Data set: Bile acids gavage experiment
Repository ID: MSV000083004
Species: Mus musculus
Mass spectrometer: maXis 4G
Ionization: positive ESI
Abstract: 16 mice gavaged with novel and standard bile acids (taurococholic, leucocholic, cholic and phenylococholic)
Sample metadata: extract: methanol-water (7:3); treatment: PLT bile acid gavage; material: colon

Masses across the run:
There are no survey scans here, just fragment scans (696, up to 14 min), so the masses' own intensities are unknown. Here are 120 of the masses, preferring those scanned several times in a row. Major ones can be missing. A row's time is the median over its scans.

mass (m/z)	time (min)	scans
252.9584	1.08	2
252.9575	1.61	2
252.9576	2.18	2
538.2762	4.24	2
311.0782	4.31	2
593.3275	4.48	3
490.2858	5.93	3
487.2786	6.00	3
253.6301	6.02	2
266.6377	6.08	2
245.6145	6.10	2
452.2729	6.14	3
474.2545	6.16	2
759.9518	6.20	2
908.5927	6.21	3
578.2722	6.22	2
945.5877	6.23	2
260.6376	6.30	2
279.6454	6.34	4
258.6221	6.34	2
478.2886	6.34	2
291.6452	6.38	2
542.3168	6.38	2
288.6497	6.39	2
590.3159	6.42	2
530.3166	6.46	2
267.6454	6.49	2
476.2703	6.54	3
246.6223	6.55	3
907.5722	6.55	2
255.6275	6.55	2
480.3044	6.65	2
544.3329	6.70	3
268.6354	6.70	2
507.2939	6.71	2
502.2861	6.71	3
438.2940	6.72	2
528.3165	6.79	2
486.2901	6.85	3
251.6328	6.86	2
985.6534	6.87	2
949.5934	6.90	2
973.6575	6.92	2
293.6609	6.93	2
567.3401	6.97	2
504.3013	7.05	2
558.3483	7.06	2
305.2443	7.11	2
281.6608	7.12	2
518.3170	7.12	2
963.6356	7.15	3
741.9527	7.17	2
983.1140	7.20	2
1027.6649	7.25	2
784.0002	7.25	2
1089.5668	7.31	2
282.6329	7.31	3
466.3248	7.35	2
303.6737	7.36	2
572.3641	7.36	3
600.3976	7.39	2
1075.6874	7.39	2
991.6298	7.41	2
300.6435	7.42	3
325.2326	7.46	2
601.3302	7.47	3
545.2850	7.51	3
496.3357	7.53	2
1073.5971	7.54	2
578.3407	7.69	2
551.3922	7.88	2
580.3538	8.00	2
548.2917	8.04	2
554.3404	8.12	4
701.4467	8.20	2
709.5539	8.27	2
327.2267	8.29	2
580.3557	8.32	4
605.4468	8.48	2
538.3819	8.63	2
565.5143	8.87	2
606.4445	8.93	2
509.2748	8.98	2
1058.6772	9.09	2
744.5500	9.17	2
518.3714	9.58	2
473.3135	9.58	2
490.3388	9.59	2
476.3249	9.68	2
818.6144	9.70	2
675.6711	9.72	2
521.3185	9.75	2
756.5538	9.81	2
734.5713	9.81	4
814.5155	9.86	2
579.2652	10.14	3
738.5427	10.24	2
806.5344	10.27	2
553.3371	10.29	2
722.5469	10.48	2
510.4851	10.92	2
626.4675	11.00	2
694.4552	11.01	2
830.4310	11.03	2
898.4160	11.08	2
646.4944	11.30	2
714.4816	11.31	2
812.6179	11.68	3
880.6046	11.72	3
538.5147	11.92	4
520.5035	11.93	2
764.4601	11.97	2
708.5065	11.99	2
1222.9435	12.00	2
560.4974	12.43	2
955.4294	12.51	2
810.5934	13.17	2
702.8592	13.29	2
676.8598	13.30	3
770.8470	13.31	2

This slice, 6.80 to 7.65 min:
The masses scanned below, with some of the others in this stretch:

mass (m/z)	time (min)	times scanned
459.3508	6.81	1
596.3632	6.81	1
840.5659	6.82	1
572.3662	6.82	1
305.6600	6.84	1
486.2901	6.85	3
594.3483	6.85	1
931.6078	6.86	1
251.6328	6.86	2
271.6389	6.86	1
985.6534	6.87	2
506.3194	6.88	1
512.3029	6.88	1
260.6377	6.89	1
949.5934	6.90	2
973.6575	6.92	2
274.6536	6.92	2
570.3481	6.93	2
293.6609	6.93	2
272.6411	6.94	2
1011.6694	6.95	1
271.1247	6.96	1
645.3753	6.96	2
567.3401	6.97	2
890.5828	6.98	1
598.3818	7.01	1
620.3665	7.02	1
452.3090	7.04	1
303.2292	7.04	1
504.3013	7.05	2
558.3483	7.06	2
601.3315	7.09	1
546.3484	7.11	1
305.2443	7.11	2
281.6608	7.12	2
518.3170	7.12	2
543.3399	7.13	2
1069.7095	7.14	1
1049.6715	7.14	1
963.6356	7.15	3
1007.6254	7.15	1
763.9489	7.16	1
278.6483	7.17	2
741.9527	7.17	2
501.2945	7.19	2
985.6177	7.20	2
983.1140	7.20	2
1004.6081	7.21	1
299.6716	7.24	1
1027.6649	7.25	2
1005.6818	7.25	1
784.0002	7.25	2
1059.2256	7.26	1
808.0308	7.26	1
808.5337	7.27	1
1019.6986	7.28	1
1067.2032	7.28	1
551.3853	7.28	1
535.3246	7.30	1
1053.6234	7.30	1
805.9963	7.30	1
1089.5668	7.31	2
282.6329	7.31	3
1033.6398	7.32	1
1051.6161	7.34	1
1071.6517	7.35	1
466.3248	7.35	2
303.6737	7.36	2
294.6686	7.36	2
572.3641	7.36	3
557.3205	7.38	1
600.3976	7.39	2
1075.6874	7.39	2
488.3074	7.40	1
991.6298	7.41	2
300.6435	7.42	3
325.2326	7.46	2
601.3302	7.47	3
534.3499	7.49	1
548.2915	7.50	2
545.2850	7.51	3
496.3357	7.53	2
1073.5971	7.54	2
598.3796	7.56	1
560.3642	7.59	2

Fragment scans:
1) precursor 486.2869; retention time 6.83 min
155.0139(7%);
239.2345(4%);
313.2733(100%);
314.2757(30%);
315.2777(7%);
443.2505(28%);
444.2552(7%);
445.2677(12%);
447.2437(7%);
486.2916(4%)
A weak lead: LPG 16:0, C22H45O9P, [M+H]+. What was isolated is the M+1 isotope of that ion. (p = 0.67)

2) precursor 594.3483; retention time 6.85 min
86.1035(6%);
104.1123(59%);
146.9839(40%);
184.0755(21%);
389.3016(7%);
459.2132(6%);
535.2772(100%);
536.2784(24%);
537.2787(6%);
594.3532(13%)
Composition C30H54NNaO7P+; not identified further. A better scan would help confirm this.

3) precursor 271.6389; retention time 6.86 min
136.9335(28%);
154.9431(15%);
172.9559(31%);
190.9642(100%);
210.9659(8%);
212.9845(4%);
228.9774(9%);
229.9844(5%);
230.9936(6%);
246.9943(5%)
Reads as inorganic or metal-containing ion. (p = 0.80)

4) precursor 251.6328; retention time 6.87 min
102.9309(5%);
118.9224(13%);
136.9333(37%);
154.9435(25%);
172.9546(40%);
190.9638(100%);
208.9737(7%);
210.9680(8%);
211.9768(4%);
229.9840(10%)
Reads as inorganic or metal-containing ion. (p = 0.80)

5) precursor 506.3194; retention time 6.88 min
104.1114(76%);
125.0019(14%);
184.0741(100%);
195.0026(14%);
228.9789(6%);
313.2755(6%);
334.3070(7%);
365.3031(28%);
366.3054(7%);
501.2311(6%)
Composition C25H49NO7P+; not identified further. A better scan would help confirm this.

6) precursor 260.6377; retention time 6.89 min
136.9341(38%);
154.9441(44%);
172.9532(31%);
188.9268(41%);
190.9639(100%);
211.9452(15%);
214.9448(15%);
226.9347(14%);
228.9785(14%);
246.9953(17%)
Reads as inorganic or metal-containing ion. (p = 0.65)

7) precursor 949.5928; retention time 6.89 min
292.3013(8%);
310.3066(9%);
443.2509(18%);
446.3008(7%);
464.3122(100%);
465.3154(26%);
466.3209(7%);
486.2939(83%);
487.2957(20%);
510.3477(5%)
A weak lead: LPE O-18:2, C23H46NO6P, [2M+Na]+. This ion alone may not settle the call. (p = 0.54).
Peaks:
292.3013 C20H38N+
446.3008 C21H46NNaO5P+

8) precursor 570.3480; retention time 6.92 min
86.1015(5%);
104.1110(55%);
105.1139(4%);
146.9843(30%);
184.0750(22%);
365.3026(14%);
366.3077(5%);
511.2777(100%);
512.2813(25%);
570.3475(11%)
Composition C28H54NNaO7P+; not identified further. A better scan would help confirm this.

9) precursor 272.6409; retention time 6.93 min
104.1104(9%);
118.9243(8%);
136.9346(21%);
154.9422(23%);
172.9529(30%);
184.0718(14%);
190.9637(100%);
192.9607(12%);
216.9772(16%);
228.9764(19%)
Reads as inorganic or metal-containing ion. (p = 0.80)

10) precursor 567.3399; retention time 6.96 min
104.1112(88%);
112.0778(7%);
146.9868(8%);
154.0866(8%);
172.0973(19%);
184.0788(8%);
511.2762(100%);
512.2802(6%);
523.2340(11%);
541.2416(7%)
No confident formula. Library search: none.

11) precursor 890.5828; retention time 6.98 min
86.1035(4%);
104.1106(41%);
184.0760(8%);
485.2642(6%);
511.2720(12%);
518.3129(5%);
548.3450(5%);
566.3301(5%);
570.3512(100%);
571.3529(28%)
Tentative composition C50H85NO10P+. (p = 0.53).
Peaks:
511.2720 C30H39O7+
518.3129 C29H44NO7+

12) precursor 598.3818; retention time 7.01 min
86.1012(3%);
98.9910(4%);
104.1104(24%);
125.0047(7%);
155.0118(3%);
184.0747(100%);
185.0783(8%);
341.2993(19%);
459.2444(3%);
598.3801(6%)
Composition C32H57NO7P+; not identified further. A better scan would help confirm this.

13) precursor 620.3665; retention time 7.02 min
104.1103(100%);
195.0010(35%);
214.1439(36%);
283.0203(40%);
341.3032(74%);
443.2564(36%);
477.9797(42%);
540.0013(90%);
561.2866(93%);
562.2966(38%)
Tentative composition C32H56NNaO7P+. This ion alone may not settle the call. Some main peaks are unassigned, so the spectrum may be mixed.

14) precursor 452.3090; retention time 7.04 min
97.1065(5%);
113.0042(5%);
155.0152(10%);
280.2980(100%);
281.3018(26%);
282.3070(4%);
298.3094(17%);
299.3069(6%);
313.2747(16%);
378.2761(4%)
Composition C22H47NO6P+; not identified further. A better scan would help confirm this.

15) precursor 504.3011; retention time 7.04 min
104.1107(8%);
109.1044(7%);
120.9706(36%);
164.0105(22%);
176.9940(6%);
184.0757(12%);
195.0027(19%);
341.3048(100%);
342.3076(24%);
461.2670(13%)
Probably LPE 18:0, C23H48NO7P, as [M+Na]+. (p = 0.73).
Peaks:
195.0027 C3H9NaO6P+
341.3048 C21H41O3+

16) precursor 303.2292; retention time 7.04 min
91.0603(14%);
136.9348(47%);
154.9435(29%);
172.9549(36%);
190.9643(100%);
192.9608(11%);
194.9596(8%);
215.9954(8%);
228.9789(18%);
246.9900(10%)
Composition C20H31O2+; not identified further. A better scan would help confirm this. Some main peaks are unassigned, so the spectrum may be mixed.

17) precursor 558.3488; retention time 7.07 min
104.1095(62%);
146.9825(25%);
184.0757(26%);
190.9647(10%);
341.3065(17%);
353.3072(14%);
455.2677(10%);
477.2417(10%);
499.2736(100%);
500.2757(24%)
Composition C27H54NNaO7P+; not identified further. Some main peaks are unassigned, so the spectrum may be mixed.

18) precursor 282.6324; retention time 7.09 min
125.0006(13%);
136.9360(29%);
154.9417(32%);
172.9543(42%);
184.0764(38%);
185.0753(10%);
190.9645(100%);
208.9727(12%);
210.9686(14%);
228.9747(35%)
Reads as inorganic or metal-containing ion. (p = 0.80)

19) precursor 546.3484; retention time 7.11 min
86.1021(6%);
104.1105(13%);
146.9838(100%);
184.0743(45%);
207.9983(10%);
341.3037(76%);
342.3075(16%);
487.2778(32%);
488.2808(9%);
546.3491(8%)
Likely formula C26H54NO7P ([M+Na]+, ion C26H54NNaO7P+). (p = 0.81). Likely class: Glycerophospholipids. A better scan would help confirm this.
Peaks:
146.9838 C4H4O4P+
207.9983 C3H8NNaO6P+
546.3491 C26H54NNaO7P+ precursor

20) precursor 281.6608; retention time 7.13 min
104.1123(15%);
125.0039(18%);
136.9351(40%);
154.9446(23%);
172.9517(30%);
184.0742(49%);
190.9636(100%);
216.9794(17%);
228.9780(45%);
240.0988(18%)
Reads as inorganic or metal-containing ion. (p = 0.80)

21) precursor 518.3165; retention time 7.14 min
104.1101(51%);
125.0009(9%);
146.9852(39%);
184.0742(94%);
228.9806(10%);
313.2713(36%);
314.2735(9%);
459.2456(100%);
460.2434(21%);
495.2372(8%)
Composition C24H50NNaO7P+; not identified further. A better scan would help confirm this.

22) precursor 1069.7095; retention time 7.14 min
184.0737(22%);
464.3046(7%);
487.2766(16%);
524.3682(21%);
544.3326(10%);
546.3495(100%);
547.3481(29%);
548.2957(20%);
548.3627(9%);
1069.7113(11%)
Appears at about the same time as scan 19, and together they fit one molecule, C26H54NO7P, as [M+Na]+ there and [2M+Na]+ here. The ion is then C52H108N2NaO14P2+.

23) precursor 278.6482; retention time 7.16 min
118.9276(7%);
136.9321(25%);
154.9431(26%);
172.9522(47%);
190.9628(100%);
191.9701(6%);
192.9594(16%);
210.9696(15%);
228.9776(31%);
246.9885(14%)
Reads as inorganic or metal-containing ion. (p = 0.80)

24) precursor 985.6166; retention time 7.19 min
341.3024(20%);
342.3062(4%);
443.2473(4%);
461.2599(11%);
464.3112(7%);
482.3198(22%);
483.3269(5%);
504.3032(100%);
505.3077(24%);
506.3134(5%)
Tentative composition C46H96N2NaO14P2+. (p = 0.78).
Peaks:
464.3112 C21H48NNaO6P+

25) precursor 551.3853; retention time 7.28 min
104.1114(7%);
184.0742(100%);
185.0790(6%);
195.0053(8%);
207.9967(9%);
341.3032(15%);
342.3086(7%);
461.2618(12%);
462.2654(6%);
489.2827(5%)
Probably LPC 20:1, C28H56NO7P, as [M+H]+. What was isolated is the M+1 isotope of that ion. (p = 0.89)

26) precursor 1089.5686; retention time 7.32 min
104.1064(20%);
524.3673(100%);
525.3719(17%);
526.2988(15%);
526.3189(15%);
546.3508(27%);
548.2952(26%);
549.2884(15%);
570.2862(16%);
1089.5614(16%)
Tentative composition C48H96KN2O18P2+. This ion alone may not settle the call. Some main peaks are unassigned, so the spectrum may be mixed.

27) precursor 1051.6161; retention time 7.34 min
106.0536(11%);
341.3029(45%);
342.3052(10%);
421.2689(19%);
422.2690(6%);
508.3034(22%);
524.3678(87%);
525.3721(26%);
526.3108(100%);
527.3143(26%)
Tentative composition C48H97N2O18P2+. Some main peaks are unassigned, so the spectrum may be mixed.

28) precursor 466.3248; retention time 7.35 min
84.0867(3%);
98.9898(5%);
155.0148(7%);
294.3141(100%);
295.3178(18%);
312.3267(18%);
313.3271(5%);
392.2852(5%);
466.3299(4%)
Composition C23H49NO6P+; not identified further. A better scan would help confirm this.

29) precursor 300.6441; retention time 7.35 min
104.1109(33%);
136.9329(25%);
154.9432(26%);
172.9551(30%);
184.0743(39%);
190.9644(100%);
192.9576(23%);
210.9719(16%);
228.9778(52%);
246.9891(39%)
Reads as inorganic or metal-containing ion. (p = 0.80)

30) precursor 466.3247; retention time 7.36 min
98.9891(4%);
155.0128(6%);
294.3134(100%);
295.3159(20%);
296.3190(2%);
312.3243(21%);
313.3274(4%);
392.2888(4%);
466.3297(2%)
Composition C23H49NO6P+; not identified further. A better scan would help confirm this.

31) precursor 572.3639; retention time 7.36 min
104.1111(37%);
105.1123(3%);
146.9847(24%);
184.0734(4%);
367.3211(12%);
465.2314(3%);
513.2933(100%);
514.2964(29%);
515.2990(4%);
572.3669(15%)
Composition C28H56NNaO7P+; not identified further. A better scan would help confirm this.

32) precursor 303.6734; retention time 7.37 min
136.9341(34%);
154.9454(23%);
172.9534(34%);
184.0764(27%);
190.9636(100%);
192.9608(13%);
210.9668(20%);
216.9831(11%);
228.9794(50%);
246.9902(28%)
Reads as inorganic or metal-containing ion. (p = 0.80)

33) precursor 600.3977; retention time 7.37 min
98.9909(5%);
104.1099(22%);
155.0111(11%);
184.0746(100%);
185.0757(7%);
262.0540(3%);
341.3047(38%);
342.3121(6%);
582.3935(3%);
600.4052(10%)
Probably LPC 24:4, C32H58NO7P, as [M+H]+. A better scan would help confirm this. (p = 0.78).
Peaks:
155.0111 C3H8O5P+
341.3047 C21H41O3+
600.4052 C32H59NO7P+ precursor

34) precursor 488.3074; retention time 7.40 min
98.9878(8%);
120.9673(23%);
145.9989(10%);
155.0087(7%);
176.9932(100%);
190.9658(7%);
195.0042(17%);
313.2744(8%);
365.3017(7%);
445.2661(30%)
A weak lead: LPE O-18:1, C23H48NO6P, [M+Na]+. (p = 0.68).
Peaks:
145.9989 C2H6NNaO3P+
176.9932 C3H7NaO5P+
195.0042 C3H9NaO6P+
313.2744 C19H37O3+
365.3017 C21H42NaO3+

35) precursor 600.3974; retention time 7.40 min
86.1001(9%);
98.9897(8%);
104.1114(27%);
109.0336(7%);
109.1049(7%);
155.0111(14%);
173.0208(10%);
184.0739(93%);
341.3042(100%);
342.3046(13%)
A weak lead: LPC 24:4, C32H58NO7P, [M+H]+. (p = 0.57).
Peaks:
155.0111 C3H8O5P+
173.0208 C3H10O6P+
341.3042 C21H41O3+

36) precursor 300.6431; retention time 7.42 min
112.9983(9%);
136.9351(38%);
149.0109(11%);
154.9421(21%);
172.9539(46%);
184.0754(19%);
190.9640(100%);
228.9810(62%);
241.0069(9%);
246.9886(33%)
Reads as inorganic or metal-containing ion. (p = 0.80)

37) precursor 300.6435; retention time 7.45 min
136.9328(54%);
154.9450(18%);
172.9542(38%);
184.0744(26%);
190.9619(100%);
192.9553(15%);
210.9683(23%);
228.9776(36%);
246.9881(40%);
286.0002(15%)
Reads as inorganic or metal-containing ion. (p = 0.80)

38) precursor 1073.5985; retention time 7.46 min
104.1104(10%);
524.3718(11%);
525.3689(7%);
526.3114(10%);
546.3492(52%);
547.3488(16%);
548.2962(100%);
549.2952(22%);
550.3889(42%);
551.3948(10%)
Tentative composition C48H96N2NaO18P2+. This ion alone may not settle the call. Some main peaks are unassigned, so the spectrum may be mixed.

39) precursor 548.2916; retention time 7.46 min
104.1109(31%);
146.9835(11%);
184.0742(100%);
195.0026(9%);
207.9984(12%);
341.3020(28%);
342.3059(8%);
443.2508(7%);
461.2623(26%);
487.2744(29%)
Composition C24H48NNaO9P+; not identified further. (p = 0.97). Likely class: Glycerophospholipids. A better scan would help confirm this.
Peaks:
146.9835 C4H4O4P+
195.0026 C3H9NaO6P+
207.9984 C3H8NNaO6P+

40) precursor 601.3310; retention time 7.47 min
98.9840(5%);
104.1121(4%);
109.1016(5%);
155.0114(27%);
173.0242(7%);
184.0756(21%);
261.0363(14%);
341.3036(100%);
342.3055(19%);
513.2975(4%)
Tentative composition C27H54O12P+. A better scan would help confirm this.

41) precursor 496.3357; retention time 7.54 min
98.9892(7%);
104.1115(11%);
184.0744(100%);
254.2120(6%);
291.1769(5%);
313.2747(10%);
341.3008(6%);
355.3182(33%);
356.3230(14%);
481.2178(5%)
Composition C24H51NO7P+; not identified further. A better scan would help confirm this. (p = 0.98).
Peaks:
254.2120 C15H28NO2+
313.2747 C19H37O3+

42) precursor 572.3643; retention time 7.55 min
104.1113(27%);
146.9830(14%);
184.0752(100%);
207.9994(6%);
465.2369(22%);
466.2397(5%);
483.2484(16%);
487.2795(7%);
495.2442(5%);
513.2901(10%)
A weak lead: LPC 22:4, C30H54NO7P, [M+H]+. (p = 0.66)

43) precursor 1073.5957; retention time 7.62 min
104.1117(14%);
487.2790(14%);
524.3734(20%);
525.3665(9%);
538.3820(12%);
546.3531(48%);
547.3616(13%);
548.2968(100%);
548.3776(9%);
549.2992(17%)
Composition C48H96N2NaO18P2+; not identified further. This ion alone may not settle the call. Some main peaks are unassigned, so the spectrum may be mixed.

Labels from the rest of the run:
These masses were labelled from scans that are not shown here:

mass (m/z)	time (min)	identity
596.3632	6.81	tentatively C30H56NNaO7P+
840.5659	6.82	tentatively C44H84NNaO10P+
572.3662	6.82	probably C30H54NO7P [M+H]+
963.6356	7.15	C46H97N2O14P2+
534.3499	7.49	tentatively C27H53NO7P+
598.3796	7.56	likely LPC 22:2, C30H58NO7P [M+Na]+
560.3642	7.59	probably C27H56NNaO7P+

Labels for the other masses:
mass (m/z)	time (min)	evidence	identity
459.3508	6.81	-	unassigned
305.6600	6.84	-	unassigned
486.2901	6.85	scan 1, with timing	probably [M+Na]+ of the molecule that gives 949.5934 (tentatively LPE O-18:2)
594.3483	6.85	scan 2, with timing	probably [M+Na]+ of the molecule that gives 572.3662 (C30H54NO7P)
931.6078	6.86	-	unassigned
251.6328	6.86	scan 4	probably an inorganic or metal-containing ion
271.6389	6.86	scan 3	probably an inorganic or metal-containing ion
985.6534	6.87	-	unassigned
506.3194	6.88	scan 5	probably C25H49NO7P+
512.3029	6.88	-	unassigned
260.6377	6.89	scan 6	probably an inorganic or metal-containing ion
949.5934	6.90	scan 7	tentatively LPE O-18:2, C23H46NO6P [2M+Na]+
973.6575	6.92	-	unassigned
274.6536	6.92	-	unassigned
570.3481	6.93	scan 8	probably C28H54NNaO7P+
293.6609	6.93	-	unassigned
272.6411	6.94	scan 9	probably an inorganic or metal-containing ion
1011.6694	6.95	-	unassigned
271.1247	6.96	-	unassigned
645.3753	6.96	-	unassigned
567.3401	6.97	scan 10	unassigned
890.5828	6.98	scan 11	tentatively C50H85NO10P+
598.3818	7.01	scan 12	probably C32H57NO7P+
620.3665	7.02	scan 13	tentatively C32H56NNaO7P+ (the spectrum may be mixed)
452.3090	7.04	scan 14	probably C22H47NO6P+
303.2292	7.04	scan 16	probably C20H31O2+ (the spectrum may be mixed)
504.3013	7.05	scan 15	likely LPE 18:0, C23H48NO7P [M+Na]+
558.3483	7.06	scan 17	probably C27H54NNaO7P+ (the spectrum may be mixed)
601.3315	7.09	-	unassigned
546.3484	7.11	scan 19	probably C26H54NO7P [M+Na]+
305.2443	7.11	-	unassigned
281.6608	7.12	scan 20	probably an inorganic or metal-containing ion
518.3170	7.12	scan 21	probably C24H50NNaO7P+
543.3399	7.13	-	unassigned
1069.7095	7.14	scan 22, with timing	probably [2M+Na]+ of the molecule that gives 546.3484 (C26H54NO7P)
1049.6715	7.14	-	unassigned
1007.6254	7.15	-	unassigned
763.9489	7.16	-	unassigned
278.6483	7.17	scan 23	probably an inorganic or metal-containing ion
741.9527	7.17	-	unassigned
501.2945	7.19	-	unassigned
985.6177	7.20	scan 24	tentatively C46H96N2NaO14P2+
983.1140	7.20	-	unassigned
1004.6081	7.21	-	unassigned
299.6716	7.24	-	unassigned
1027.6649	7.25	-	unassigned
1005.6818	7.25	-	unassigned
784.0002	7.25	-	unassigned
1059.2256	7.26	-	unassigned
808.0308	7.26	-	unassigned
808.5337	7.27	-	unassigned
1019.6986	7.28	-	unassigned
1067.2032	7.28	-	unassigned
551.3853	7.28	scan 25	perhaps an isotope peak of C28H57NO7P+
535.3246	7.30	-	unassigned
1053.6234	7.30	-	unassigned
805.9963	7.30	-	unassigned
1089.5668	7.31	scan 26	tentatively C48H96KN2O18P2+ (the spectrum may be mixed)
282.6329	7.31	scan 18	probably an inorganic or metal-containing ion
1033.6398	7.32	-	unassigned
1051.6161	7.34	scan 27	tentatively C48H97N2O18P2+ (the spectrum may be mixed)
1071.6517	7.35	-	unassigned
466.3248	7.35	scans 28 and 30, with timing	probably [M+H]+ of the molecule that gives 488.3074 (tentatively LPE O-18:1)
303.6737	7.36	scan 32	probably an inorganic or metal-containing ion
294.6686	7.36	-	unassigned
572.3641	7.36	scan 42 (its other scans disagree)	tentatively LPC 22:4, C30H54NO7P [M+H]+
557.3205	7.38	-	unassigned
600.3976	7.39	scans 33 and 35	likely LPC 24:4, C32H58NO7P [M+H]+
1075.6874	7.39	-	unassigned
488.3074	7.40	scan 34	tentatively LPE O-18:1, C23H48NO6P [M+Na]+
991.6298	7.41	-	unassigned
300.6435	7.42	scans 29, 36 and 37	probably an inorganic or metal-containing ion
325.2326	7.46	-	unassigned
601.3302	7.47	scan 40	tentatively C27H54O12P+
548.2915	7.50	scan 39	probably C24H48NNaO9P+
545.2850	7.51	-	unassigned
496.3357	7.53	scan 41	probably C24H51NO7P+
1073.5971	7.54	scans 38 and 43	tentatively C48H96N2NaO18P2+ (the spectrum may be mixed)

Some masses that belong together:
- At 6.82 min, 2 masses probably come from one molecule, C30H54NO7P: 572.3662 [M+H]+ and 594.3483 [M+Na]+.
- At 6.90 min, 2 masses probably come from one molecule, tentatively LPE O-18:2 (C23H46NO6P): 949.5934 [2M+Na]+ and 486.2901 [M+Na]+.
- At 7.11 min, 2 masses probably come from one molecule, C26H54NO7P: 546.3484 [M+Na]+ and 1069.7095 [2M+Na]+.
- At 7.40 min, 2 masses probably come from one molecule, tentatively LPE O-18:1 (C23H48NO6P): 488.3074 [M+Na]+ and 466.3248 [M+H]+.